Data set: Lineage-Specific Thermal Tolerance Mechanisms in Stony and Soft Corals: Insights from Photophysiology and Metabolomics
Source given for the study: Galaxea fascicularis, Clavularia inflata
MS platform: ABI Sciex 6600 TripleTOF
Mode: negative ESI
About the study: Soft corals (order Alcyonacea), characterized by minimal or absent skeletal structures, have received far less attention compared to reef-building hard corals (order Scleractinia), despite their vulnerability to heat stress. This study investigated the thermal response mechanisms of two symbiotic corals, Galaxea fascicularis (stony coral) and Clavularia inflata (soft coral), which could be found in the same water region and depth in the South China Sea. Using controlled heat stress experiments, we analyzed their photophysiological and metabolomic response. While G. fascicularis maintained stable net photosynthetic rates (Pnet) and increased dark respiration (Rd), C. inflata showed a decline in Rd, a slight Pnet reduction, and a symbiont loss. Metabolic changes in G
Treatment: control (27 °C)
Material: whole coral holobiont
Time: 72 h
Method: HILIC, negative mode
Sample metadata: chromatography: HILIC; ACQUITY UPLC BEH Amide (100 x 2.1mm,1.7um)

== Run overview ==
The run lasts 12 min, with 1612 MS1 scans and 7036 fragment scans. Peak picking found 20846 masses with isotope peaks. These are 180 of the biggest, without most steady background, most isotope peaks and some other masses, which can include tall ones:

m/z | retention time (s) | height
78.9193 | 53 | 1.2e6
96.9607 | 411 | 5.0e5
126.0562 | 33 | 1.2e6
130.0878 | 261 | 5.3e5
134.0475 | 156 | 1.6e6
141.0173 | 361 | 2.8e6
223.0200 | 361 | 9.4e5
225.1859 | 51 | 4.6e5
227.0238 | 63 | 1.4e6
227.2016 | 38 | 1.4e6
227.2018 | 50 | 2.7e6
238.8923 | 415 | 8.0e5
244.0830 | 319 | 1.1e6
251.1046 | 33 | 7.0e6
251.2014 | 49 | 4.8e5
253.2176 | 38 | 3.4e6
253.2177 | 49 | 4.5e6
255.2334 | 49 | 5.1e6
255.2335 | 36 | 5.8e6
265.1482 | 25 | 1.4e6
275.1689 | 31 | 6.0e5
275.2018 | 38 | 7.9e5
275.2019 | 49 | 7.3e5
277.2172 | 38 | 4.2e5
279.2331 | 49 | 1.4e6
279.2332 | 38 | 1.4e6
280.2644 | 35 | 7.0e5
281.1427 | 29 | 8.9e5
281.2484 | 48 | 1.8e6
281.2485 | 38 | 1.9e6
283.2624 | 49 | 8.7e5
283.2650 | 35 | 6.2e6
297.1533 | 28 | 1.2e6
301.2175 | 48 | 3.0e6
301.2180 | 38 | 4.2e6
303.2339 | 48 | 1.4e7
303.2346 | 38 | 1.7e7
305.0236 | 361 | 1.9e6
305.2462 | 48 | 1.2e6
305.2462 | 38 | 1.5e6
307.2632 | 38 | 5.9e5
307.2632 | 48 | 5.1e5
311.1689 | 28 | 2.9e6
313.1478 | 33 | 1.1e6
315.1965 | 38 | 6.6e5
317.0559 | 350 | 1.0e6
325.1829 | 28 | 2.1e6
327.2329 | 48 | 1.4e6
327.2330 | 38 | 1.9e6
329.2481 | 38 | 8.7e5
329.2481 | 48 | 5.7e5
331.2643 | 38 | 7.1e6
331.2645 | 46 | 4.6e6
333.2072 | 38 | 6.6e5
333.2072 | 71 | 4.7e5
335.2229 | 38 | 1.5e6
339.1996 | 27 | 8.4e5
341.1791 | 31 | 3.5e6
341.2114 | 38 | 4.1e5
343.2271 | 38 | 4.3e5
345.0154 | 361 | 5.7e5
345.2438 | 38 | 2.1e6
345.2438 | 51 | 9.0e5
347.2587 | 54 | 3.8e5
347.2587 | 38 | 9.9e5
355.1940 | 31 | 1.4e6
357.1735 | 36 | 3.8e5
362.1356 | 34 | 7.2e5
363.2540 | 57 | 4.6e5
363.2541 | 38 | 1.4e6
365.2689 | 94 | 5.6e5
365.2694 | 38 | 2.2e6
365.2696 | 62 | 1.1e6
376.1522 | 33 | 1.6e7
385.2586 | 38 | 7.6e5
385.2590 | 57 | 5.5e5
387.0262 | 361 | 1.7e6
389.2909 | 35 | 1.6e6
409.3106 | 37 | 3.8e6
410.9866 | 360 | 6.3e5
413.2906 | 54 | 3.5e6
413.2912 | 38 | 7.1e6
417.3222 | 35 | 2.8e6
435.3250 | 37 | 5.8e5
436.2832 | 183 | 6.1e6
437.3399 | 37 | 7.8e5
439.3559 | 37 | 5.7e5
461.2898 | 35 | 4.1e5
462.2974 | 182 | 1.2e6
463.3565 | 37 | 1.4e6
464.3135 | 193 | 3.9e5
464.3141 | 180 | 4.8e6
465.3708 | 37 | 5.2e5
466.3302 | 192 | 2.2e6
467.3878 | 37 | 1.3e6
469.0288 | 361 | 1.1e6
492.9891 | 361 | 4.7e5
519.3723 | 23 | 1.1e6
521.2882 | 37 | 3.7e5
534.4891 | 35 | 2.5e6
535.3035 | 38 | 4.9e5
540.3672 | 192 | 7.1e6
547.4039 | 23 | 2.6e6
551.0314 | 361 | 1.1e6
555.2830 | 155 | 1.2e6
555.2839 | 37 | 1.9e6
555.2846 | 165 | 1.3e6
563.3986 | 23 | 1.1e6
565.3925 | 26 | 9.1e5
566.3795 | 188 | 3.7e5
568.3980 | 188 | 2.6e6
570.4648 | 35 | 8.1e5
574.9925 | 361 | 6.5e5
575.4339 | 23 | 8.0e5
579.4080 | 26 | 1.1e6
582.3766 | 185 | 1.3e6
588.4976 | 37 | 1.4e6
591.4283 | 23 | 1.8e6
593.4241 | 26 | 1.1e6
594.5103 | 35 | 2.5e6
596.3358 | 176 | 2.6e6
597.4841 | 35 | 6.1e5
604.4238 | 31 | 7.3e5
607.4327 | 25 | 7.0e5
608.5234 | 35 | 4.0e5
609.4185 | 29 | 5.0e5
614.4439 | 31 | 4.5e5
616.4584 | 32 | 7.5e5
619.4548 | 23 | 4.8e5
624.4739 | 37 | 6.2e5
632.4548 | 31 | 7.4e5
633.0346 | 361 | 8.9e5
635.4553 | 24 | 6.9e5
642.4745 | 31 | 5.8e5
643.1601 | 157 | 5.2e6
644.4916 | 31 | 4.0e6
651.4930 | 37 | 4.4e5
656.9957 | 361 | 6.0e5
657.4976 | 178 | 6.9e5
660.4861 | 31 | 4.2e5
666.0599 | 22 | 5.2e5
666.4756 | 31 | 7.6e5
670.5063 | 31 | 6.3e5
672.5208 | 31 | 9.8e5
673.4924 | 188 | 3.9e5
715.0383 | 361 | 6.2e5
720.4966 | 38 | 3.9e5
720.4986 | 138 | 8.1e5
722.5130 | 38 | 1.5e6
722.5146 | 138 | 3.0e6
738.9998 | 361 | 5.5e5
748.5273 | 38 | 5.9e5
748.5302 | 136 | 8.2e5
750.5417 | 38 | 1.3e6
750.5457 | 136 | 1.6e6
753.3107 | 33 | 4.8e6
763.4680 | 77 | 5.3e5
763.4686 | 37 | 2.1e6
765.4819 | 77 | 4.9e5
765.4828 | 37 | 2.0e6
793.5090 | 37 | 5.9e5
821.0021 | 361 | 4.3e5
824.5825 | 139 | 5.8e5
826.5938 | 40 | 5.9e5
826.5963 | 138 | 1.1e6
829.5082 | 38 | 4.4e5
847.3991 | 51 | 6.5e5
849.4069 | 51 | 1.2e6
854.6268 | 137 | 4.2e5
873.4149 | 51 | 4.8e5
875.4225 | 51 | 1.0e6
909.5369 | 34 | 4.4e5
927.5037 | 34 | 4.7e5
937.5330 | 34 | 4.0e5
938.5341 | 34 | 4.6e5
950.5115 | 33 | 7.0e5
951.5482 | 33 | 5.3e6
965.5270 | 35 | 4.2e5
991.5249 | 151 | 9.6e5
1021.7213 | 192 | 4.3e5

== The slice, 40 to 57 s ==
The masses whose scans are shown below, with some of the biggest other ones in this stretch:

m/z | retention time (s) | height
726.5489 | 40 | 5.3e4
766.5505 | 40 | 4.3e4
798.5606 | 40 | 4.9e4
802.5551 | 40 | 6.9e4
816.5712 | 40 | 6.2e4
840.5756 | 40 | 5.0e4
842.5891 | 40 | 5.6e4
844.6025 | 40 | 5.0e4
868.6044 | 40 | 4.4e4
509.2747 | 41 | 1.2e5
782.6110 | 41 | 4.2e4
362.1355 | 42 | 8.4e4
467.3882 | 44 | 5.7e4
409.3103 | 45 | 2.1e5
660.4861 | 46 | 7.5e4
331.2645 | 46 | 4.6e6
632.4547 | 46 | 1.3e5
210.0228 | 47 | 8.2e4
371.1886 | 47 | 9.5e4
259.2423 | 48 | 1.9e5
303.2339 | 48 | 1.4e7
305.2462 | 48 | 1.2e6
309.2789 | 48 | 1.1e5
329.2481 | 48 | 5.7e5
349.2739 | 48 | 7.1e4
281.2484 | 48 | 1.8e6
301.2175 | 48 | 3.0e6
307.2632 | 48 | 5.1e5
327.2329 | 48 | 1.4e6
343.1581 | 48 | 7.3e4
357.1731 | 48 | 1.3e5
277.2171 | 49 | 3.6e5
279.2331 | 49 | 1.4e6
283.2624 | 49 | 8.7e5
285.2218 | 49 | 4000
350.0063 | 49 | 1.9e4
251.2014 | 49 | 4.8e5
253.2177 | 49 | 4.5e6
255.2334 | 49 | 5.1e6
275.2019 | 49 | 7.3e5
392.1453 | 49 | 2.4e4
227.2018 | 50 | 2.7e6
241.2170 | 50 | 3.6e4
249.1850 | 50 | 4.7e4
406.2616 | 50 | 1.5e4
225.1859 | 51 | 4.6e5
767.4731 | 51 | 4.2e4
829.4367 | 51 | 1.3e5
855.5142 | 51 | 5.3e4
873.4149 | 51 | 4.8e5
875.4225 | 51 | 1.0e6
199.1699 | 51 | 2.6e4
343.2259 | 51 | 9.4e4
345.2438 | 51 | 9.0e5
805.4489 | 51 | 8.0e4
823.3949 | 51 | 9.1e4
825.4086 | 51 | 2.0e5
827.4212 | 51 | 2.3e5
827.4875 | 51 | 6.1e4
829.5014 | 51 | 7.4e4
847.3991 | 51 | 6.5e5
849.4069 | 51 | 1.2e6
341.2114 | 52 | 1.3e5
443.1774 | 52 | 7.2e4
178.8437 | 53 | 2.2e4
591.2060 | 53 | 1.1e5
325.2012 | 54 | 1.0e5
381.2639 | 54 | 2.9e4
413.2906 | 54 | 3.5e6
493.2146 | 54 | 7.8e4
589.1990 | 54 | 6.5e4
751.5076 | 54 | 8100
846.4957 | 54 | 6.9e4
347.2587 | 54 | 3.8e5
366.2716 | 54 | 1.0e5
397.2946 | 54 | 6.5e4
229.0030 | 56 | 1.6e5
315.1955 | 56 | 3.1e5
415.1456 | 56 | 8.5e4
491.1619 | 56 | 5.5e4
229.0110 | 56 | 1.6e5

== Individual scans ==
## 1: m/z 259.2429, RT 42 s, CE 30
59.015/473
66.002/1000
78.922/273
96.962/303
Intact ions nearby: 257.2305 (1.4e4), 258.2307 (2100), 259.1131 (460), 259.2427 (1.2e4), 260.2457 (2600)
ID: Tentative composition C19H31-. May be an in-source fragment. Some main peaks are unassigned, so the spectrum may be mixed.

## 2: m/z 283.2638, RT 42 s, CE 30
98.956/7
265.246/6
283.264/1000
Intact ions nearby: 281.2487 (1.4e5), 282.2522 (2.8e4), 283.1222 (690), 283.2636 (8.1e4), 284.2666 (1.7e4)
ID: Tentative composition C18H35O2-. A better scan would help confirm this.

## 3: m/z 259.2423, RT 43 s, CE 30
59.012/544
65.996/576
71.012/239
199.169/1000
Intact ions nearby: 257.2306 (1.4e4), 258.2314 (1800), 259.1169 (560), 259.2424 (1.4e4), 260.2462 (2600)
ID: Tentative composition C19H31-. May be an in-source fragment. Some main peaks are unassigned, so the spectrum may be mixed.

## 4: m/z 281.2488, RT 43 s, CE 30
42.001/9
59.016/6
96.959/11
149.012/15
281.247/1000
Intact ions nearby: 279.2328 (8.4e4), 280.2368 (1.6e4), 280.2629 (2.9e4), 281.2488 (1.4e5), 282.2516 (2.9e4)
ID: Tentative composition C18H33O2-.

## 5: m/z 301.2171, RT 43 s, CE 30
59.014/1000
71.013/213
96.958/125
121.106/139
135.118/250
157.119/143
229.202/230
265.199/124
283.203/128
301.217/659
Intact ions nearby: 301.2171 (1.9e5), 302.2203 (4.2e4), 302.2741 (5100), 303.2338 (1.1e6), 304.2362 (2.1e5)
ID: Likely formula C20H30O2 ([M-H]-, ion C20H29O2-). A better scan would help confirm this. (p = 0.73).
Assigned peaks: m/z 301.217 C20H29O2- precursor; m/z 135.118 C10H15-; m/z 71.013 C3H3O2-; m/z 59.014 C2H3O2-

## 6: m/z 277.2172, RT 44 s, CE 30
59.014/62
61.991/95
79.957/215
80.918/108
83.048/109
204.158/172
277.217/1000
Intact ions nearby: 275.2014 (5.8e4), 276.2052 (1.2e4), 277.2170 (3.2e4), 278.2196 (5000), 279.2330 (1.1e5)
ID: Tentative composition C18H29O2-.

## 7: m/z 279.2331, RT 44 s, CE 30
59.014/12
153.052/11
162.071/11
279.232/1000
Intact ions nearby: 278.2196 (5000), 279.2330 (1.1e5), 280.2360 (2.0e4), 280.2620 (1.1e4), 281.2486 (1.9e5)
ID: Tentative composition C18H31O2-.

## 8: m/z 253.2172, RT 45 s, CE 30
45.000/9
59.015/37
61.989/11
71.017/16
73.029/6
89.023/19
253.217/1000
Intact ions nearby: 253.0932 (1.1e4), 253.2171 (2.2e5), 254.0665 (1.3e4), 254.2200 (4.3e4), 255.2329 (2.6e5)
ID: The ion is C16H29O2-. A better scan would help confirm this.

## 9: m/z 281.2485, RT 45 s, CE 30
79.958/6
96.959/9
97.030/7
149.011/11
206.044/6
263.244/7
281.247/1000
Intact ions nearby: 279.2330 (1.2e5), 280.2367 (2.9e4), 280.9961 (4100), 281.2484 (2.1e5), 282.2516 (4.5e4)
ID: The ion is C18H33O2-.

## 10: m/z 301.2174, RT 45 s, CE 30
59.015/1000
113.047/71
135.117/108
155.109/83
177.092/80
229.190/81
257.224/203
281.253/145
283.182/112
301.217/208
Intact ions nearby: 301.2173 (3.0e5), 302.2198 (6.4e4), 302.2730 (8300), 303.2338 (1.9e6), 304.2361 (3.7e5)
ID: Likely formula C20H30O2 ([M-H]-, ion C20H29O2-). (p = 0.84).
Assigned peaks: m/z 301.217 C20H29O2- precursor; m/z 177.092 C11H13O2-; m/z 135.117 C10H15-; m/z 59.015 C2H3O2-

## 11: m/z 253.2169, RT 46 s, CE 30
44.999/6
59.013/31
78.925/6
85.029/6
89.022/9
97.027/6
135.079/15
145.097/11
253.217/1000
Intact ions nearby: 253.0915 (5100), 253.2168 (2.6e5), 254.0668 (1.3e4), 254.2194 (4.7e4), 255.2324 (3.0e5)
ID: Likely formula C16H30O2 ([M-H]-, ion C16H29O2-).

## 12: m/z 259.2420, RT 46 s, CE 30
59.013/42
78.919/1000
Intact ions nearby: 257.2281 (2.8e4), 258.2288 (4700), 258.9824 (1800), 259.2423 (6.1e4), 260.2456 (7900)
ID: Tentative composition C19H31-. May be an in-source fragment. Some main peaks are unassigned, so the spectrum may be mixed.

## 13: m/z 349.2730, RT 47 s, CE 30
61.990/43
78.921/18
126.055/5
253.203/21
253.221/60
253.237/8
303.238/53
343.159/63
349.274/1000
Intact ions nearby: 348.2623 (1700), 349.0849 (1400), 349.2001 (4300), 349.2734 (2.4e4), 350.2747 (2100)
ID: The ion is C22H37O3-. Another ion of the same compound would help confirm this.

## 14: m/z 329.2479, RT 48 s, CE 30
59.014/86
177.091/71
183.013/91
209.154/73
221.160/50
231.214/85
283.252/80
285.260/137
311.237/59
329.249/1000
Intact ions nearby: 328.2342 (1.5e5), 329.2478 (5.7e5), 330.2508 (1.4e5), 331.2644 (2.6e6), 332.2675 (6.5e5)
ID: Likely formula C22H34O2 ([M-H]-, ion C22H33O2-).

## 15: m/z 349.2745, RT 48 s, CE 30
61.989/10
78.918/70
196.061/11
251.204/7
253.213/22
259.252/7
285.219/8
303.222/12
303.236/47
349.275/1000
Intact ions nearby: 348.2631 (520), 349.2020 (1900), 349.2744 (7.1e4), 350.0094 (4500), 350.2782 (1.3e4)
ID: The ion is C22H37O3-. Another ion of the same compound would help confirm this.

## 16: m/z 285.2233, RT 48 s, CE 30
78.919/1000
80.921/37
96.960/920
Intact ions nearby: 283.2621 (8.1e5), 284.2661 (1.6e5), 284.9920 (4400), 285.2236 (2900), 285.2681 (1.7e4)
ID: Tentative composition C20H29O-. Another ion of the same compound would help confirm this. Some main peaks are unassigned, so the spectrum may be mixed. The spectrum may be mixed.

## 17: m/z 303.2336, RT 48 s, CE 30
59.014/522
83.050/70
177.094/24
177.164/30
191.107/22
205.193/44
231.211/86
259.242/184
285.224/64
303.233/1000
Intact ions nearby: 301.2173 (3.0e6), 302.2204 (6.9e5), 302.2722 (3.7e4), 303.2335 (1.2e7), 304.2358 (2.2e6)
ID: Likely formula C20H32O2 ([M-H]-, ion C20H31O2-). (p = 0.99).
Assigned peaks: m/z 303.233 C20H31O2- precursor; m/z 285.224 C20H29O- loss of H2O; m/z 259.242 C19H31- loss of CO2; m/z 231.211 C17H27- loss of C3H4O2; m/z 191.107 C12H15O2-; m/z 177.164 C13H21-; m/z 83.050 C5H7O-; m/z 59.014 C2H3O2-

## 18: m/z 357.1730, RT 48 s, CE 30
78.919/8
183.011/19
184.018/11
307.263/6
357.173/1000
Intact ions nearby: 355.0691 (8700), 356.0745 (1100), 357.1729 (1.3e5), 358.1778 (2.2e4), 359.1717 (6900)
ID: Tentative composition C19H22FN4O2-. A better scan would help confirm this.

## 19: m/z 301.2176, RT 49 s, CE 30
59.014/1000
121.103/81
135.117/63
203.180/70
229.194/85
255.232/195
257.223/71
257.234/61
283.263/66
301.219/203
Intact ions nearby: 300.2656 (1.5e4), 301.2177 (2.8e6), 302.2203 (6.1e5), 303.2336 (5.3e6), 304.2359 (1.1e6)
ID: Likely formula C20H30O2 ([M-H]-, ion C20H29O2-). A better scan would help confirm this. (p = 0.79).
Assigned peaks: m/z 301.219 C20H29O2- precursor; m/z 203.180 C15H23- loss of C5H6O2; m/z 135.117 C10H15-; m/z 121.103 C9H13-; m/z 59.014 C2H3O2-

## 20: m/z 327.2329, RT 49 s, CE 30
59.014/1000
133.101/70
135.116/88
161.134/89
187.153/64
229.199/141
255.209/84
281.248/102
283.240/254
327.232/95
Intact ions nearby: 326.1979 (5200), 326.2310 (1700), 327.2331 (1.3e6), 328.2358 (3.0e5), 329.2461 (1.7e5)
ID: Tentatively the lipid FA 22:6 (C22H32O2, [M-H]-). (p = 0.50).
Assigned peaks: m/z 327.232 C22H31O2- precursor; m/z 161.134 C12H17-; m/z 59.014 C2H3O2-

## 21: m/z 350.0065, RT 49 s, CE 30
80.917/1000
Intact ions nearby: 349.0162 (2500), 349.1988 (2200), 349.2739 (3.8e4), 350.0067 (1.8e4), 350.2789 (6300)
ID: Reads as inorganic or metal-containing ion. A better scan would help confirm this. (p = 0.78)

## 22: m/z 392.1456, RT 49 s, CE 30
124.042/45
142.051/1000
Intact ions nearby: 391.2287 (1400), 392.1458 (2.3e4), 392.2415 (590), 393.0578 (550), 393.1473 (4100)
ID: Tentative composition C18H22N3O7-. (p = 0.57).
Assigned peaks: m/z 142.051 C6H8NO3-

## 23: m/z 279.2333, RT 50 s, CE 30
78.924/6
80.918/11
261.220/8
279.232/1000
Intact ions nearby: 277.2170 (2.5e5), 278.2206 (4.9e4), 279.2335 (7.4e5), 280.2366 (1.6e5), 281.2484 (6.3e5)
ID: Tentative composition C18H31O2-. A better scan would help confirm this.

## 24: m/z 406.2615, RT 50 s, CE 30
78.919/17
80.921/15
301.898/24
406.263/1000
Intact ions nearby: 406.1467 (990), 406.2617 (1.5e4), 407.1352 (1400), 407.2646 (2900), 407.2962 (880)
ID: The ion is C20H40NO5S-. A better scan would help confirm this.

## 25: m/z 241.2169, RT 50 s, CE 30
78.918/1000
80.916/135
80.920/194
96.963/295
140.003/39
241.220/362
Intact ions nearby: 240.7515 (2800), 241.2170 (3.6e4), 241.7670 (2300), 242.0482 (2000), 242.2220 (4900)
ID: The ion is C15H29O2-. Some main peaks are unassigned, so the spectrum may be mixed.

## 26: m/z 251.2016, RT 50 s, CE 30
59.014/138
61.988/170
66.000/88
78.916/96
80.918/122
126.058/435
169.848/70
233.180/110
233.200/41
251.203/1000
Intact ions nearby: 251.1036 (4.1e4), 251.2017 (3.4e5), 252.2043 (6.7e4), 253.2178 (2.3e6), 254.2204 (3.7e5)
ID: Tentative composition C16H27O2-.

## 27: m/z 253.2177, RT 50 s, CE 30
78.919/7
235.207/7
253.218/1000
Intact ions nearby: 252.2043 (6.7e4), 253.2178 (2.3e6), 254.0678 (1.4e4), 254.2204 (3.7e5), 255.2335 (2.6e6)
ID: Tentative composition C16H29O2-. A better scan would help confirm this.

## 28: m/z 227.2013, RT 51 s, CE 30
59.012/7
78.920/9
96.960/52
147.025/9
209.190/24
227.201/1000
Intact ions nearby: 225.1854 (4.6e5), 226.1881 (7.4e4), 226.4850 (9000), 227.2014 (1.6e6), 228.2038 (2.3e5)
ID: The ion is C14H27O2-.

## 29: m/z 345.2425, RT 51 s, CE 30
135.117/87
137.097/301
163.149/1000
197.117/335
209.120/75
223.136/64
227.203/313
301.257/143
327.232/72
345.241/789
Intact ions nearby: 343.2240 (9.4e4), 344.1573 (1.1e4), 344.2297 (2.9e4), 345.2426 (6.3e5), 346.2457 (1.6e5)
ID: The ion is C22H33O3-. (p = 1.00). Likely class: Fatty Acyls.
Assigned peaks: m/z 345.241 C22H33O3- precursor; m/z 327.232 C22H31O2- loss of H2O; m/z 227.203 C14H27O2-; m/z 197.117 C11H17O3-; m/z 163.149 C12H19-; m/z 137.097 C9H13O-; m/z 135.117 C10H15-

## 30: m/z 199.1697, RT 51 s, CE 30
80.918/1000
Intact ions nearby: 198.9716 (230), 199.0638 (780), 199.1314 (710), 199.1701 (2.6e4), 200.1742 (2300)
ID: Tentative composition C12H23O2-. A better scan would help confirm this. Some main peaks are unassigned, so the spectrum may be mixed.

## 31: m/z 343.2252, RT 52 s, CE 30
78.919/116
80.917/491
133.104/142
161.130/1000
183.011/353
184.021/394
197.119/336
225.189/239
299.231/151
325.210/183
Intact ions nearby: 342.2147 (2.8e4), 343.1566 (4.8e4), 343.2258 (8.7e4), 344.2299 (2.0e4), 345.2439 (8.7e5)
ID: Tentative composition C20H32NaO3-. Another ion of the same compound would help confirm this.

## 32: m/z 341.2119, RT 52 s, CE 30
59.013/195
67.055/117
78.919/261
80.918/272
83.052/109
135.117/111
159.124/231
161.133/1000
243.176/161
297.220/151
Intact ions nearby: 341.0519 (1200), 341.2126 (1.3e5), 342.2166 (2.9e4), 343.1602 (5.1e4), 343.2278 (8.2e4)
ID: Tentatively the lipid FA 22:7;O (C22H30O3, [M-H]-). (p = 0.58).
Assigned peaks: m/z 243.176 C17H23O- loss of C5H6O2; m/z 161.133 C12H17-; m/z 67.055 C5H7-; m/z 59.013 C2H3O2-

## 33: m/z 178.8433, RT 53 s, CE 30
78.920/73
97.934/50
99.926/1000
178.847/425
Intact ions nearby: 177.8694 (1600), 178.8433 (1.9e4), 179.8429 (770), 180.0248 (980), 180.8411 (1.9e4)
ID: Reads as inorganic or metal-containing ion. (p = 0.80)

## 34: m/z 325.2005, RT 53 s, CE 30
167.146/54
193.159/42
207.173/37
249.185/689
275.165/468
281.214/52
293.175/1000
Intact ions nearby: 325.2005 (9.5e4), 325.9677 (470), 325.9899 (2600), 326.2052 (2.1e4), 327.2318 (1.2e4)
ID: Likely formula C18H30O5 ([M-H]-, ion C18H29O5-). (p = 0.99).
Candidates for C18H30O5 [M-H]-, with the chance of each: 11-(2-methoxy-3,4-dimethyl-5-oxofuran-2-yl)undecanoic acid, COC1(CCCCCCCCCCC(=O)O)OC(=O)C(C)=C1C (0.19); COC(=O)CCCCCCCCCCC1(O)OC(=O)C(C)=C1C (0.05); CCC=C(C)C=CCCCC1(OC)CC(C)C(CC(=O)O)OO1 (0.03); not listed (0.73)
Assigned peaks: m/z 293.175 C17H25O4- loss of CH4O; m/z 275.165 C17H23O3-; m/z 249.185 C16H25O2- loss of C2H4O3; m/z 193.159 C13H21O-

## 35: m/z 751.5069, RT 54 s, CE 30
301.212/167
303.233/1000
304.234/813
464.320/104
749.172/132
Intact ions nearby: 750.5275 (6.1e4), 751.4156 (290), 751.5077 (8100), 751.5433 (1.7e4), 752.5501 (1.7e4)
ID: Tentative composition C42H73NO8P-. The spectrum may be mixed.

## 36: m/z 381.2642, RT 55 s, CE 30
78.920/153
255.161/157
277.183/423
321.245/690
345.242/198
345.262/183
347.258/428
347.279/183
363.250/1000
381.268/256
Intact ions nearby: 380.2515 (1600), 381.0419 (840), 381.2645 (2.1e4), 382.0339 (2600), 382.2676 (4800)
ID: Tentative composition C22H37O5-. A better scan would help confirm this.

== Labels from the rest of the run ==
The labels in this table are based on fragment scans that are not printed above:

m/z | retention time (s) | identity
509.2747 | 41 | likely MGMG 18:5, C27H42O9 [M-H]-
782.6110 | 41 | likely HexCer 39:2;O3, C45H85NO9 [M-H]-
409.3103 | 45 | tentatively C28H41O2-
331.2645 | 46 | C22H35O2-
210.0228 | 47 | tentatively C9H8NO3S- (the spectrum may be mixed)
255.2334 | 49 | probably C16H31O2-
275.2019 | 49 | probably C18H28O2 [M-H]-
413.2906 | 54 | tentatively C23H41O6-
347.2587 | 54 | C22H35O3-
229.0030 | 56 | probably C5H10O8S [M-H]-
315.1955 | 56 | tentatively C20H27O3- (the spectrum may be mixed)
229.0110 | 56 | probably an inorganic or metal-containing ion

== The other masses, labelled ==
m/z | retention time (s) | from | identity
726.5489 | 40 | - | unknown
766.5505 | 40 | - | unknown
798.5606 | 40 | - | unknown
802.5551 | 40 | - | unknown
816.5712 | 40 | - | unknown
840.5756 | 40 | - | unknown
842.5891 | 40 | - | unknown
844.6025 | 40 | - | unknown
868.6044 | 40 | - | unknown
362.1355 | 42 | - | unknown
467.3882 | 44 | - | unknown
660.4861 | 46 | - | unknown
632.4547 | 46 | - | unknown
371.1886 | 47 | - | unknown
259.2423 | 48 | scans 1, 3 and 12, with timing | C19H31-, probably an in-source fragment of the molecule that gives 303.2339 (C20H32O2)
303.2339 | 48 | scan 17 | probably C20H32O2 [M-H]-
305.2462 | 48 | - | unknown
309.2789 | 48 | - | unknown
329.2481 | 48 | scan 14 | probably C22H34O2 [M-H]-
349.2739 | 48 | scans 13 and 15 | probably C22H37O3-
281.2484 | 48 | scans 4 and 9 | tentatively C18H33O2-
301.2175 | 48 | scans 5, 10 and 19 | probably C20H30O2 [M-H]-
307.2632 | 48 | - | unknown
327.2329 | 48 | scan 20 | tentatively FA 22:6, C22H32O2 [M-H]-
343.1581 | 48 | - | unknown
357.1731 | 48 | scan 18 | tentatively C19H22FN4O2-
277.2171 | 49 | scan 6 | tentatively C18H29O2-
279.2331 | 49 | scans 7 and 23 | tentatively C18H31O2-
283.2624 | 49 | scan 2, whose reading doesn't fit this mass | unknown
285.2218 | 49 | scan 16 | tentatively C20H29O- (the spectrum may be mixed)
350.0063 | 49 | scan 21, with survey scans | probably an isotope peak of 348.0077
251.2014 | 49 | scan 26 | tentatively C16H27O2-
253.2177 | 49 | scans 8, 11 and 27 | probably C16H30O2 [M-H]-
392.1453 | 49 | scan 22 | tentatively C18H22N3O7-
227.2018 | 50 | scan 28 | probably C14H27O2-
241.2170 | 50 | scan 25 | probably C15H29O2- (the spectrum may be mixed)
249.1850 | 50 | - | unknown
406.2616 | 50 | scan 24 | probably C20H40NO5S-
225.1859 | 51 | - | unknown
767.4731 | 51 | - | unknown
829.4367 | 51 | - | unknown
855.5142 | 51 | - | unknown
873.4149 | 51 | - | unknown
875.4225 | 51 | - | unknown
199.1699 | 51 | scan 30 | tentatively C12H23O2- (the spectrum may be mixed)
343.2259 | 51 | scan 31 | tentatively C20H32NaO3-
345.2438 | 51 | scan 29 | C22H33O3-
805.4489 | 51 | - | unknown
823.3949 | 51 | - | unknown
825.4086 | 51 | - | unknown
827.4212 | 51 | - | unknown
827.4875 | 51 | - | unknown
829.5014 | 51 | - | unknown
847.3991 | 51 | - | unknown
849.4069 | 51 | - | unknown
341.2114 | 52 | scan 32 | tentatively FA 22:7;O, C22H30O3 [M-H]-
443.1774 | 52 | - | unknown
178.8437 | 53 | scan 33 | probably an inorganic or metal-containing ion
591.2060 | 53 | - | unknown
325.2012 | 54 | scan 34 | probably C18H30O5 [M-H]-
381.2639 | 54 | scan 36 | tentatively C22H37O5-
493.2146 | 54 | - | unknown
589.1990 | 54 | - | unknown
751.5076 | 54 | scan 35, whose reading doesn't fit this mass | unknown
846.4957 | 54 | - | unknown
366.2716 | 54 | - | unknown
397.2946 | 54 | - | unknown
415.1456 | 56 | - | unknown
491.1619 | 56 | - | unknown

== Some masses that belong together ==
- At 48 s, 2 masses probably come from one molecule, C20H32O2: 303.2339 [M-H]- and 259.2423 fragment.